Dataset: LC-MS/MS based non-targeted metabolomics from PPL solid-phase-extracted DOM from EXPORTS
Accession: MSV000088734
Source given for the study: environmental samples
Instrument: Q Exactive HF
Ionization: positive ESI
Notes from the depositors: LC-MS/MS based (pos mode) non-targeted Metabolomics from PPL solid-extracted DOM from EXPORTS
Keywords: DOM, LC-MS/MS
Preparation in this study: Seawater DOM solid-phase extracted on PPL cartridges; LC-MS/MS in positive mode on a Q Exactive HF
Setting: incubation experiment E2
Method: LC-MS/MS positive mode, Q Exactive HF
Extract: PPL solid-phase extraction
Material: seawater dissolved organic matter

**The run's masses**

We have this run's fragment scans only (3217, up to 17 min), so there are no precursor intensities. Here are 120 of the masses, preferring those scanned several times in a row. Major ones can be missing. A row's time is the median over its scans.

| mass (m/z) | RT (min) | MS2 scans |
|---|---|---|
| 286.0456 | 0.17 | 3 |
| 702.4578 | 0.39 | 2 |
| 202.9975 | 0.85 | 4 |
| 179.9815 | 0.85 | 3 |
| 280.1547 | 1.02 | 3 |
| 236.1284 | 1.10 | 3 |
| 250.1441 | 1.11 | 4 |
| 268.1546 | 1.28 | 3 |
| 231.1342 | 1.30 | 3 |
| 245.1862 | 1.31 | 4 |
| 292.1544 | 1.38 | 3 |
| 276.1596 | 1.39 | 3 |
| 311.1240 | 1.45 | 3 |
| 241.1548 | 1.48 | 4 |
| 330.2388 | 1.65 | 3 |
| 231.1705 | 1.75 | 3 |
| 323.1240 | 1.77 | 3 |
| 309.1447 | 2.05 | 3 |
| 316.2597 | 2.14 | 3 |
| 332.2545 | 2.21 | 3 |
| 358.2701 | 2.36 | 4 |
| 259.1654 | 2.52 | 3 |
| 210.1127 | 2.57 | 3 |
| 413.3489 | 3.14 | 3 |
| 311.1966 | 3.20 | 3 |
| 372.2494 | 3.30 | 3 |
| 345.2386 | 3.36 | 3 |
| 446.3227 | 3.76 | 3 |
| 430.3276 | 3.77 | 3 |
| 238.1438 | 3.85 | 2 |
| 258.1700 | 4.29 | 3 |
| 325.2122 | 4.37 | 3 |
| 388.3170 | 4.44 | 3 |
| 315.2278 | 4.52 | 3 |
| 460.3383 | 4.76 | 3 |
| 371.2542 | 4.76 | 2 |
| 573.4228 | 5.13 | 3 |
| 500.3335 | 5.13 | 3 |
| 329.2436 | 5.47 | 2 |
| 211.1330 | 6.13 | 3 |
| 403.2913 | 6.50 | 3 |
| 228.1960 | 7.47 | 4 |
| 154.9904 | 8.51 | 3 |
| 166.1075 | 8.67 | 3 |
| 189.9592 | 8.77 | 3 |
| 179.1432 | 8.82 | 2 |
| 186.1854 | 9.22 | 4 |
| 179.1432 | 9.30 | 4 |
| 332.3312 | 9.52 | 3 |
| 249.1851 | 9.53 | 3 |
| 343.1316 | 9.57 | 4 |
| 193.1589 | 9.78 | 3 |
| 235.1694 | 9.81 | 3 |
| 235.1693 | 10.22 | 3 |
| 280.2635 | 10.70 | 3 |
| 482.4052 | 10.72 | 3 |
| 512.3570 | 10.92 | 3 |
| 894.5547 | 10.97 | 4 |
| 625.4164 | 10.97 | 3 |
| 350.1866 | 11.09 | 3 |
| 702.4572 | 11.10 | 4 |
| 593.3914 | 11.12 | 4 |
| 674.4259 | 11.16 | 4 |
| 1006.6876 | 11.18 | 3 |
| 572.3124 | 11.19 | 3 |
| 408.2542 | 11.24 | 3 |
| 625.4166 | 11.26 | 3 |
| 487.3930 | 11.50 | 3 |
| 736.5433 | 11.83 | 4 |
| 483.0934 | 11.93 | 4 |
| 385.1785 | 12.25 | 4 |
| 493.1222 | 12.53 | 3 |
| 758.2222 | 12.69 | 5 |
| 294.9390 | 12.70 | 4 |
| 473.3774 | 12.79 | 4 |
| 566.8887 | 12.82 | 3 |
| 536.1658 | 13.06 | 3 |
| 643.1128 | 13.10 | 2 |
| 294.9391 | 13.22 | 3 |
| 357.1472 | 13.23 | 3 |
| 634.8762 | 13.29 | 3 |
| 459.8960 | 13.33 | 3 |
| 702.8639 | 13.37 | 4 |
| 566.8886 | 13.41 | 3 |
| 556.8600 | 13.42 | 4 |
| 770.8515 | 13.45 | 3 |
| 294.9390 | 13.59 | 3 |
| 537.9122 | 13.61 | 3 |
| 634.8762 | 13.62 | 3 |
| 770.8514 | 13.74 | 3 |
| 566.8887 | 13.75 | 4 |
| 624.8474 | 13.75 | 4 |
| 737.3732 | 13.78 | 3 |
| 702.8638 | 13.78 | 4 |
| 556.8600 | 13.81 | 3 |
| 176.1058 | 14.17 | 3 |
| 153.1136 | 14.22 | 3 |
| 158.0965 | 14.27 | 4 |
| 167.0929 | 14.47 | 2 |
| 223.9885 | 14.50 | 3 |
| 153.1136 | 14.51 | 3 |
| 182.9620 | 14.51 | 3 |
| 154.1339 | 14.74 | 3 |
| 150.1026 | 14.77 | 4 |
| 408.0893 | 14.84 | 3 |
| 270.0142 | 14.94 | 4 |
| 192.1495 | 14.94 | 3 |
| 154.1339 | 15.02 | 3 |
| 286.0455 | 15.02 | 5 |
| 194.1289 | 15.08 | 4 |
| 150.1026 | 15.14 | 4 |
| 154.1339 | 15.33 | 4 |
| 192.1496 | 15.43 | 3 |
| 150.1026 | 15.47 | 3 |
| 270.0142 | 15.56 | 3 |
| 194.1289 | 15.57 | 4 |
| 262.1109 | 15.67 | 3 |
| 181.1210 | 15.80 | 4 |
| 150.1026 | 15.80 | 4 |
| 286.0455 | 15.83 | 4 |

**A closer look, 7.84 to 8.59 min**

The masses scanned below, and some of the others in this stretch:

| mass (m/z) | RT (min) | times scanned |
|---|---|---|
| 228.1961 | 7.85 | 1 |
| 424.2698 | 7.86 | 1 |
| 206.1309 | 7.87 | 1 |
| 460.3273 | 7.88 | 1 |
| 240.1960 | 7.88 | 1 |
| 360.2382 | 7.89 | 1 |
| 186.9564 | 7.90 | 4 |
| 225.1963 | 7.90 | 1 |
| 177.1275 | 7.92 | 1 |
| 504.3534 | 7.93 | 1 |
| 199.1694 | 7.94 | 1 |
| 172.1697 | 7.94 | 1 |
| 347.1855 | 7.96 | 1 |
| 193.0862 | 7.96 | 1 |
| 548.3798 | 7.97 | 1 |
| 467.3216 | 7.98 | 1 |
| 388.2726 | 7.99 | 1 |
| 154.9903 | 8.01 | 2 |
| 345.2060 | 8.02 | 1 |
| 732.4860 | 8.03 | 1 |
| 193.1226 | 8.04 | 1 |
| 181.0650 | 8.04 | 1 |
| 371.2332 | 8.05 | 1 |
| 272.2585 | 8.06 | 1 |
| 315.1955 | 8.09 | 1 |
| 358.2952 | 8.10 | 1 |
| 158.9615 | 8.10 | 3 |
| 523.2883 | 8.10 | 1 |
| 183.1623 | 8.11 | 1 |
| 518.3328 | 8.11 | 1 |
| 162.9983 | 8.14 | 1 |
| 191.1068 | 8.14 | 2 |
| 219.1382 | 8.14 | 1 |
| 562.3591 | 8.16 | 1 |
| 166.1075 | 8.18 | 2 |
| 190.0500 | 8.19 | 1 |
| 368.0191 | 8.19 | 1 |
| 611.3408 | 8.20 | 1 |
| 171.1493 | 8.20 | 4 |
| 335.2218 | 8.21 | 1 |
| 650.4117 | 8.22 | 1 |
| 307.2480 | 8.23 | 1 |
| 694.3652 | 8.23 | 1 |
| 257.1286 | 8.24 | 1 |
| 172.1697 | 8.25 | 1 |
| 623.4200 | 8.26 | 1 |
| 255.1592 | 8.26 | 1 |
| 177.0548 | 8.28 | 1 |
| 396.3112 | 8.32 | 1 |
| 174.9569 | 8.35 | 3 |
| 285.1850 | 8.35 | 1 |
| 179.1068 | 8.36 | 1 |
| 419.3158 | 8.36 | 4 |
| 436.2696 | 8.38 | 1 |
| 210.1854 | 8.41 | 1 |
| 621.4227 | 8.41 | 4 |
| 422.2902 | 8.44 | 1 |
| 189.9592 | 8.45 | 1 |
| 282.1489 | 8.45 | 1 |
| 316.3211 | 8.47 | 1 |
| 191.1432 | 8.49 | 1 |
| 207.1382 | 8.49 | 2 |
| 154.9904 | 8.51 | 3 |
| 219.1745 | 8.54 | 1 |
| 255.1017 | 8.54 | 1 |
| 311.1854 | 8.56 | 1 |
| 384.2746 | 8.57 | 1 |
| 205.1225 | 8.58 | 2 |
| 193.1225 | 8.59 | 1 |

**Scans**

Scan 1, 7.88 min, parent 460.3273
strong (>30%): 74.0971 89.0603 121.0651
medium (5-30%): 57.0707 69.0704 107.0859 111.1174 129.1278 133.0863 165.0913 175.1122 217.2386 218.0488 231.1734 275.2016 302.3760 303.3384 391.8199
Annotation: Ion formula probably C24H46NO7+.
Assigned peaks:
- 57.0707 C4H9+
- 69.0704 C5H9+
- 107.0859 C8H11+
- 111.1174 C8H15+
- 121.0651 C8H9O+
- 129.1278 C8H17O+
- 165.0913 C10H13O2+
- 175.1122 C12H15O+

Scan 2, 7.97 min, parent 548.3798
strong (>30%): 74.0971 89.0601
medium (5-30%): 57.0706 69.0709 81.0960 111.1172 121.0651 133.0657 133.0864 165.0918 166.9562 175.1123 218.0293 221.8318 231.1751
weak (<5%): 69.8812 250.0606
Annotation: Ion formula probably C28H54NO9+. Likely class: Benzene and substituted derivatives.
Assigned peaks:
- 57.0706 C4H9+
- 69.0709 C5H9+
- 89.0601 C4H9O2+
- 111.1172 C8H15+
- 121.0651 C8H9O+
- 133.0657 C9H9O+
- 133.0864 C6H13O3+
- 165.0918 C10H13O2+
- 175.1123 C12H15O+
- 218.0293 C7H8NO7+
- 231.1751 C16H23O+

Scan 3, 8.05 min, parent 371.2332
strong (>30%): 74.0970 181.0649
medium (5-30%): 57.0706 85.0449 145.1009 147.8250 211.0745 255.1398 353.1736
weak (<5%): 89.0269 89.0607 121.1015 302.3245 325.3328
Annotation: Ion formula probably C22H31N2O3+.
Assigned peaks:
- 57.0706 C4H9+
- 74.0970 C4H12N+
- 121.1015 C9H13+
- 145.1009 C11H13+
- 181.0649 C13H9O+

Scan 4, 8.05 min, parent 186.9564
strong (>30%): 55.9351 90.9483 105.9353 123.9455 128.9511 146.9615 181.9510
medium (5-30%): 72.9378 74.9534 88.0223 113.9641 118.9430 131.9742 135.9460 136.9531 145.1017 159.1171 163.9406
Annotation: Reads as inorganic or metal-containing ion.

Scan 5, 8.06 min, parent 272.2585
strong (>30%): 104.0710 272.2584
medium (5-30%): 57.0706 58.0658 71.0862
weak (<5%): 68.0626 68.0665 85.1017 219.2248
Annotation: [M+H]+ of C16H33NO2; probably 2-(Dodecyldimethylammonio)acetate, CCCCCCCCCCCC[N+](C)(C)CC(=O)[O-] or a near isomer. Likely class: Carboxylic acids and derivatives.
Assigned peaks:
- 57.0706 C4H9+
- 58.0658 C3H8N+
- 71.0862 C5H11+
- 85.1017 C6H13+
- 104.0710 C4H10NO2+
- 272.2584 C16H34NO2+ precursor

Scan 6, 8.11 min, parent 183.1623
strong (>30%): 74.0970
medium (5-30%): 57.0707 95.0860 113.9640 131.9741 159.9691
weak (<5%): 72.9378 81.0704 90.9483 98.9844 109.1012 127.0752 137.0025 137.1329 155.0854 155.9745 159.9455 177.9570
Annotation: Low-mass fragments fit 74.0970 C4H12N+.

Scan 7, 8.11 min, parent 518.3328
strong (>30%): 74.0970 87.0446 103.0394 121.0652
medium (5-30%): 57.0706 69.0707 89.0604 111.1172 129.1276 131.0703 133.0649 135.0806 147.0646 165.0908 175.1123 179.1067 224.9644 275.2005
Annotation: Ion formula probably C26H48NO9+.
Assigned peaks:
- 57.0706 C4H9+
- 69.0707 C5H9+
- 87.0446 C4H7O2+
- 89.0604 C4H9O2+
- 103.0394 C4H7O3+
- 111.1172 C8H15+
- 121.0652 C8H9O+
- 129.1276 C8H17O+
- 131.0703 C6H11O3+
- 133.0649 C9H9O+
- 135.0806 C9H11O+
- 165.0908 C10H13O2+
- 175.1123 C12H15O+
- 179.1067 C11H15O2+
- 275.2005 C18H27O2+

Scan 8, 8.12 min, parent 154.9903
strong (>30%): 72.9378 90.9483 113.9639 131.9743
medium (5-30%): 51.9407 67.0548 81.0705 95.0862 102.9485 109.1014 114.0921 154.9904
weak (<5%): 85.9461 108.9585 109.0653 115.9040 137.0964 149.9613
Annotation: Reads as inorganic or metal-containing ion.

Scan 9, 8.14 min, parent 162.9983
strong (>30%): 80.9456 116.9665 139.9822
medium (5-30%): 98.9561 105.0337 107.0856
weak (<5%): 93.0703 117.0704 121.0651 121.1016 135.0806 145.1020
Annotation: Reads as inorganic or metal-containing ion.

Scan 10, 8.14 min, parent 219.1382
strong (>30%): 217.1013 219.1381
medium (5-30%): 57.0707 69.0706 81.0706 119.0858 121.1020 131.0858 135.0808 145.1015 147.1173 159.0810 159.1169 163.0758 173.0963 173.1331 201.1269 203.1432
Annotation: Ion formula C14H19O2+; adduct and structure open.
Assigned peaks:
- 57.0707 C4H9+
- 69.0706 C5H9+
- 81.0706 C6H9+
- 119.0858 C9H11+
- 121.1020 C9H13+ (loss of C5H6O2)
- 131.0858 C10H11+ (loss of C4H8O2)
- 135.0808 C9H11O+ (loss of C5H8O)
- 145.1015 C11H13+ (loss of C3H6O2)
- 147.1173 C11H15+ (loss of C3H4O2)
- 159.0810 C11H11O+ (loss of C3H8O)
- 159.1169 C12H15+ (loss of C2H4O2)
- 163.0758 C10H11O2+ (loss of C4H8)
- 173.0963 C12H13O+ (loss of C2H6O)
- 173.1331 C13H17+ (loss of CH2O2)
- 219.1381 C14H19O2+ precursor

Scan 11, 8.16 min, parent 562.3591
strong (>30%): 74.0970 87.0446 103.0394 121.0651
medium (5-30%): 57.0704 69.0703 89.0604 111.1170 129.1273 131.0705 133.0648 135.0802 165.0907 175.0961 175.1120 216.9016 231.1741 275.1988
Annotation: Ion formula probably C28H52NO10+.
Assigned peaks:
- 57.0704 C4H9+
- 69.0703 C5H9+
- 87.0446 C4H7O2+
- 89.0604 C4H9O2+
- 103.0394 C4H7O3+
- 111.1170 C8H15+
- 121.0651 C8H9O+
- 129.1273 C8H17O+
- 131.0705 C6H11O3+
- 133.0648 C9H9O+
- 135.0802 C9H11O+
- 165.0907 C10H13O2+
- 175.0961 C8H15O4+
- 175.1120 C12H15O+
- 231.1741 C16H23O+

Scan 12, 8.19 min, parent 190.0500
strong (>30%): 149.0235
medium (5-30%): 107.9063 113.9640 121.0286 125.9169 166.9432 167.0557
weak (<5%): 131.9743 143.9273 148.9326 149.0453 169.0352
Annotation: Ion formula probably C10H8NO3+.
Assigned peaks:
- 121.0286 C7H5O2+ (loss of C3H3NO)
- 149.0235 C8H5O3+ (loss of C2H3N)

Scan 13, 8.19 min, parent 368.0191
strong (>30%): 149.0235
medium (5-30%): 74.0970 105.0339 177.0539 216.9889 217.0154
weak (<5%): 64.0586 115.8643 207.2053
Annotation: Low-mass fragments fit 74.0970 C4H12N+.

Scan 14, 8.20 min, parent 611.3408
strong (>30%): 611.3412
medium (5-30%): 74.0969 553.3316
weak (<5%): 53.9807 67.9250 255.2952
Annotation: Ion formula probably C30H52NaO11+. Another ion of the same compound would help confirm this.

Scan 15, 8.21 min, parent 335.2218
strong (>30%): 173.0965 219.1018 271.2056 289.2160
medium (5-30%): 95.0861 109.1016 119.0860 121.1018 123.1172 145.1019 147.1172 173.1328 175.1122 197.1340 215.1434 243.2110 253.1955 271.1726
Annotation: C20H31O4+; most likely C20H30O4 as [M+H]+. No structure assigned.
Assigned peaks:
- 95.0861 C7H11+
- 109.1016 C8H13+
- 119.0860 C9H11+
- 121.1018 C9H13+
- 123.1172 C9H15+
- 145.1019 C11H13+
- 147.1172 C11H15+
- 173.0965 C12H13O+
- 173.1328 C13H17+
- 175.1122 C12H15O+
- 215.1434 C15H19O+
- 219.1018 C13H15O3+
- 243.2110 C18H27+ (loss of C2H4O4)
- 253.1955 C19H25+
- 271.2056 C19H27O+ (loss of CH2O2 + H2O)

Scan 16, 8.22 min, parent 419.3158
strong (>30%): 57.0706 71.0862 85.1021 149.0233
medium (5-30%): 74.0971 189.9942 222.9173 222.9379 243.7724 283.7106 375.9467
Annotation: C26H43O4+; most likely C26H42O4 as [M+H]+. No structure assigned. Likely class: Benzene and substituted derivatives.
Assigned peaks:
- 57.0706 C4H9+
- 71.0862 C5H11+
- 85.1021 C6H13+
- 149.0233 C8H5O3+

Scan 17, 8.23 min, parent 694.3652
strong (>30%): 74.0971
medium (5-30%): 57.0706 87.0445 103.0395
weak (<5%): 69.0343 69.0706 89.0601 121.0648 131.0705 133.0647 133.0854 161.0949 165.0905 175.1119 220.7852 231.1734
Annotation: Low-mass fragments fit 103.0395 C4H7O3+, 87.0445 C4H7O2+, 74.0971 C4H12N+.

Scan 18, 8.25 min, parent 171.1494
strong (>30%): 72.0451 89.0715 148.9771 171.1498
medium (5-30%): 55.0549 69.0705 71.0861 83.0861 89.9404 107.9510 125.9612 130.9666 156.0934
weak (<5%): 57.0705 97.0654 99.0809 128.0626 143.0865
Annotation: C9H19N2O+; most likely C9H18N2O as [M+H]+. No structure assigned.
Possible structures for C9H18N2O [M+H]+ (probability):
- 3-Cyclohexyl-1,1-dimethylurea, CN(C)C(=O)NC1CCCCC1 0.49
- other 0.51
Assigned peaks:
- 55.0549 C4H7+
- 69.0705 C5H9+
- 71.0861 C5H11+
- 72.0451 C3H6NO+ (loss of C6H13N)
- 83.0861 C6H11+ (loss of C3H8N2O)
- 89.0715 C3H9N2O+ (loss of C6H10)
- 171.1498 C9H19N2O+ precursor

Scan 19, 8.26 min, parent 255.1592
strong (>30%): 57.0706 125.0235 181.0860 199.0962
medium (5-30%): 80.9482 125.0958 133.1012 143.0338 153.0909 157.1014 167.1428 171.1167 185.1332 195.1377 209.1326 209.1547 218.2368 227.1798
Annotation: C14H23O4+; most likely C14H22O4 as [M+H]+. No structure assigned.
Possible structures for C14H22O4 [M+H]+ (probability):
- ditert-butyl (2Z,4E)-hexa-2,4-dienedioate, CC(C)(C)OC(=O)C=CC=CC(=O)OC(C)(C)C 0.04
- 2,4-ditert-butylhexa-2,4-dienedioic acid, CC(C)(C)C(=CC(=O)O)C=C(C(=O)O)C(C)(C)C 0.04
- CC(C)COC(=O)C=CC=CC(=O)OCC(C)C (in silico) 0.04
- other 0.88
Assigned peaks:
- 57.0706 C4H9+
- 125.0235 C6H5O3+
- 125.0958 C8H13O+
- 133.1012 C10H13+
- 143.0338 C6H7O4+
- 153.0909 C9H13O2+
- 157.1014 C12H13+
- 167.1428 C11H19O+ (loss of C3H4O3)
- 171.1167 C13H15+
- 181.0860 C10H13O3+ (loss of C4H10O)
- 195.1377 C12H19O2+ (loss of C2H4O2)
- 199.0962 C10H15O4+ (loss of C4H8)
- 209.1547 C13H21O2+ (loss of CH2O2)

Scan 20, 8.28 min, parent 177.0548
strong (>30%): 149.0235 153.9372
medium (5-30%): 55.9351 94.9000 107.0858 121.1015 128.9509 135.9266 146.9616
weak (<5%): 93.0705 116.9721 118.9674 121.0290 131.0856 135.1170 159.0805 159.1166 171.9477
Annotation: [M+H-H2O]+ of C10H10O4; best candidate, uncertain: Monoethyl phthalate, CCOC(=O)c1ccccc1C(=O)O.
Possible structures for C10H10O4 [M+H-H2O]+ (probability):
- Monoethyl phthalate, CCOC(=O)c1ccccc1C(=O)O 0.65
- other 0.35
Assigned peaks:
- 93.0705 C7H9+ (loss of C3O3)
- 121.0290 C7H5O2+ (loss of C3H4O)
- 149.0235 C8H5O3+ (loss of C2H4)

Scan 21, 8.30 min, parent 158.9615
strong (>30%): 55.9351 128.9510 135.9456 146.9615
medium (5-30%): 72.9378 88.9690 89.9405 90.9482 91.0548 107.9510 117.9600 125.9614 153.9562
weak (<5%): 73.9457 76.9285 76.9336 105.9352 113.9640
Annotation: Reads as salt cluster ion.

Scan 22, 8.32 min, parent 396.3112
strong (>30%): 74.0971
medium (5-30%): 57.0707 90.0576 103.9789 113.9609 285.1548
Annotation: Ion formula probably C23H42NO4+.
Possible structures for C23H38O4 [M+NH4]+ (probability):
- CCCCCCCCCCCCCCCCC1=C(O)C(=O)C=C(OC)C1=O 0.08
- 2-(Heptadecyl)-3,6-dihydroxy-1,4-benzoquinone, CCCCCCCCCCCCCCCCCC1=C(O)C(=O)C=C(O)C1=O 0.05
- hexadecyl 3,4-dihydroxybenzoate, CCCCCCCCCCCCCCCCOC(=O)c1ccc(O)c(O)c1 0.03
- other 0.84
Assigned peaks:
- 57.0707 C4H9+
- 74.0971 C4H12N+

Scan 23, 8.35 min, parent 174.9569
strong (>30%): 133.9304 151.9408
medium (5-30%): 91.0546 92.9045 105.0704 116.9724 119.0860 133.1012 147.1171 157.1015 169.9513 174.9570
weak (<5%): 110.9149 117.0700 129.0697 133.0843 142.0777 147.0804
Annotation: Reads as inorganic or metal-containing ion.

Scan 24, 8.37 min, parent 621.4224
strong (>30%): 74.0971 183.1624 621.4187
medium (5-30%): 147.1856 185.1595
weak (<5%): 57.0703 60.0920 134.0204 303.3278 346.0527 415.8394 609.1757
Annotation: Formula candidates: C33H57N4O7+, score 0.09. Low-mass fragments fit 74.0971 C4H12N+.

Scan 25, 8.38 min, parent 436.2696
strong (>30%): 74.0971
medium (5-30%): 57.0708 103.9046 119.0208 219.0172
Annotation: Ion formula probably C24H38NO6+. A better scan would help confirm this.
Assigned peaks:
- 57.0708 C4H9+
- 74.0971 C4H12N+

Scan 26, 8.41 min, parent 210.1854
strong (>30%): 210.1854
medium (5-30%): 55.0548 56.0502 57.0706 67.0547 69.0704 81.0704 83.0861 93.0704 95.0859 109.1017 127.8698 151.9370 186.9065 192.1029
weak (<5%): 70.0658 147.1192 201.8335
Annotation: Ion formula C13H24NO+; adduct and structure open.
Possible structures for C13H23NO [M+H]+ (probability):
- CC(=O)CCCCCCCCCCC#N (in silico) 0.12
- N-prop-2-ynyldecanamide, C#CCNC(=O)CCCCCCCCC 0.06
- N-[(2E,4E)-dodeca-2,4-dienyl]formamide, CCCCCCCC=CC=CCNC=O 0.05
- other 0.77
Assigned peaks:
- 55.0548 C4H7+
- 56.0502 C3H6N+
- 57.0706 C4H9+
- 67.0547 C5H7+
- 69.0704 C5H9+
- 70.0658 C4H8N+
- 81.0704 C6H9+
- 83.0861 C6H11+
- 93.0704 C7H9+
- 95.0859 C7H11+
- 109.1017 C8H13+
- 210.1854 C13H24NO+ precursor

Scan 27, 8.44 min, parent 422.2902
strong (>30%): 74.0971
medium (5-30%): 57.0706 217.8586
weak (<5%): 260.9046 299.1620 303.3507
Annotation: Ion formula probably C24H40NO5+.
Assigned peaks:
- 57.0706 C4H9+
- 74.0971 C4H12N+

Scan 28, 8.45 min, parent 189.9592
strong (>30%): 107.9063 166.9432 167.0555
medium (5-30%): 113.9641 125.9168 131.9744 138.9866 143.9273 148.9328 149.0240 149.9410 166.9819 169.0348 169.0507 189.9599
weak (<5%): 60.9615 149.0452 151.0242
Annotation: Reads as inorganic or metal-containing ion.

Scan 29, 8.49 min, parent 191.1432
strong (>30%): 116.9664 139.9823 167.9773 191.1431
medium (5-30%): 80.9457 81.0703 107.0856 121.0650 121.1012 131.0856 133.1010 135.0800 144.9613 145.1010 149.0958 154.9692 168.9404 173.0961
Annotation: Ion formula C13H19O+; adduct and structure open. A better scan would help confirm this. Much of the strong signal is not assigned to this ion.

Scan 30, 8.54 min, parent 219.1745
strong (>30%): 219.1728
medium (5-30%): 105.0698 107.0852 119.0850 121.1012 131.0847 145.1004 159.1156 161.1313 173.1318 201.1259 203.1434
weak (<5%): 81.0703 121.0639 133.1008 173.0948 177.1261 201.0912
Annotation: Low-mass fragments fit 121.1012 C9H13+, 105.0698 C8H9+, 81.0703 C6H9+.

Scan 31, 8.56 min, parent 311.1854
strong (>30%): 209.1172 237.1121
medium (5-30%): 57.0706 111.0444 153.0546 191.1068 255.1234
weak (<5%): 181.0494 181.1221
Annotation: C17H27O5+; most likely C17H26O5 as [M+H]+. No structure assigned.
Assigned peaks:
- 57.0706 C4H9+
- 111.0444 C6H7O2+
- 153.0546 C8H9O3+
- 181.0494 C9H9O4+
- 191.1068 C12H15O2+
- 209.1172 C12H17O3+
- 237.1121 C13H17O4+ (loss of C4H10O)
- 255.1234 C13H19O5+ (loss of C4H8)

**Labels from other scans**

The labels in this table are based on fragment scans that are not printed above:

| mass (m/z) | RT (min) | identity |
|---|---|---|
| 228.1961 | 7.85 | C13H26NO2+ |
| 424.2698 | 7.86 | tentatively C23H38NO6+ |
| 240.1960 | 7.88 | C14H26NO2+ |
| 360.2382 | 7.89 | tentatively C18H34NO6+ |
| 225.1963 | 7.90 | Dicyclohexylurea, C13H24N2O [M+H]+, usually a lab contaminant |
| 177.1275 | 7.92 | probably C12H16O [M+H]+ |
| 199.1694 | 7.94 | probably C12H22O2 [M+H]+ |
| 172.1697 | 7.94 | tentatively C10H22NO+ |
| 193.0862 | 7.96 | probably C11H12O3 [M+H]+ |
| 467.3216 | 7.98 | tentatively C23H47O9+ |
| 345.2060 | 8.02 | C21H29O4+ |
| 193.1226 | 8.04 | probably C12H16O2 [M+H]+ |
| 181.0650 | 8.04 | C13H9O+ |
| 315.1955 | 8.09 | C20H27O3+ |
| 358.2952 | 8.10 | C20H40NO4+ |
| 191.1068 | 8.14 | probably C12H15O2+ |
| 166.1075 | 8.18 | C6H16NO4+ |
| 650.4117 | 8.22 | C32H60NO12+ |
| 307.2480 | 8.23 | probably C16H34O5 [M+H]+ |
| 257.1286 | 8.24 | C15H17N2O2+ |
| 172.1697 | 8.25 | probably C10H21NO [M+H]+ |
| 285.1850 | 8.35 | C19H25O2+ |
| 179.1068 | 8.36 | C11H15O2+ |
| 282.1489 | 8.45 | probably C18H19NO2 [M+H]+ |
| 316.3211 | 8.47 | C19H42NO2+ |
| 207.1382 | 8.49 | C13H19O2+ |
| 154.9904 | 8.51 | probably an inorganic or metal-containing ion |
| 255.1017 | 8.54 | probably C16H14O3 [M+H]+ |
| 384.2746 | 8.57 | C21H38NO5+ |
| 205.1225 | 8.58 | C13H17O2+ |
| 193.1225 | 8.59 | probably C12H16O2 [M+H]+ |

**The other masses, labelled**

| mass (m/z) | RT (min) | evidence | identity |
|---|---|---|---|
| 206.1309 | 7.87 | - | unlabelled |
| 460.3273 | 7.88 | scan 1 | tentatively C24H46NO7+ |
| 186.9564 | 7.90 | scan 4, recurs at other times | probably an inorganic or metal-containing ion (perhaps background, or a peak's tail) |
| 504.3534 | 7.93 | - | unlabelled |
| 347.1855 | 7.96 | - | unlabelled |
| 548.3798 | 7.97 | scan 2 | tentatively C28H54NO9+ |
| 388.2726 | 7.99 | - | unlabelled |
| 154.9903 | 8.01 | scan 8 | probably an inorganic or metal-containing ion |
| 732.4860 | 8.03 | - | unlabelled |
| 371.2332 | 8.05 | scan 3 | tentatively C22H31N2O3+ |
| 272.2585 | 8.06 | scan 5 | likely 2-(Dodecyldimethylammonio)acetate or an isomer, C16H33NO2 [M+H]+, usually a lab contaminant |
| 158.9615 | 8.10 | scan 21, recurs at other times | probably a salt cluster ion (perhaps background, or a peak's tail) |
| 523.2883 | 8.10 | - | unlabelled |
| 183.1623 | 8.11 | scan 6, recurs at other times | unlabelled (perhaps background, or a peak's tail) |
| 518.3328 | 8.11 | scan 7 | tentatively C26H48NO9+ |
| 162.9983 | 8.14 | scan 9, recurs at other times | probably an inorganic or metal-containing ion (perhaps background, or a peak's tail) |
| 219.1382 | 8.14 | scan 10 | C14H19O2+ |
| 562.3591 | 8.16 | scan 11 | tentatively C28H52NO10+ |
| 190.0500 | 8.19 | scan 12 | tentatively C10H8NO3+ |
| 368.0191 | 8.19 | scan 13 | unlabelled |
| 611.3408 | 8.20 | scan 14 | tentatively C30H52NaO11+ |
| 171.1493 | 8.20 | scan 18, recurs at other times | probably C9H18N2O [M+H]+ (perhaps background, or a peak's tail) |
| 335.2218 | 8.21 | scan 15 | probably C20H30O4 [M+H]+ |
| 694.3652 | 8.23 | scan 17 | unlabelled |
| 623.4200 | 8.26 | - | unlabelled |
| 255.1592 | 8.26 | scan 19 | probably C14H22O4 [M+H]+ |
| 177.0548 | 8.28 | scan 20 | tentatively Monoethyl phthalate, C10H10O4 [M+H-H2O]+, usually a lab contaminant |
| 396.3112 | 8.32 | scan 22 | tentatively C23H42NO4+ |
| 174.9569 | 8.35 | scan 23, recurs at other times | probably an inorganic or metal-containing ion (perhaps background, or a peak's tail) |
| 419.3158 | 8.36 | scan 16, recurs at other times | probably C26H42O4 [M+H]+ (perhaps background, or a peak's tail) |
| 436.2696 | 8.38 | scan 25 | tentatively C24H38NO6+ |
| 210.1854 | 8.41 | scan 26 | C13H24NO+ |
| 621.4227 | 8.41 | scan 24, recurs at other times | unlabelled (perhaps background, or a peak's tail) |
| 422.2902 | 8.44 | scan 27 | tentatively C24H40NO5+ |
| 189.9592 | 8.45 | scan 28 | probably an inorganic or metal-containing ion |
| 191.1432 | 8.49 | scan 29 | probably C13H19O+ (the spectrum may be mixed) |
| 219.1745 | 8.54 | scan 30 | unlabelled |
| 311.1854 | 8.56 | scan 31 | probably C17H26O5 [M+H]+ |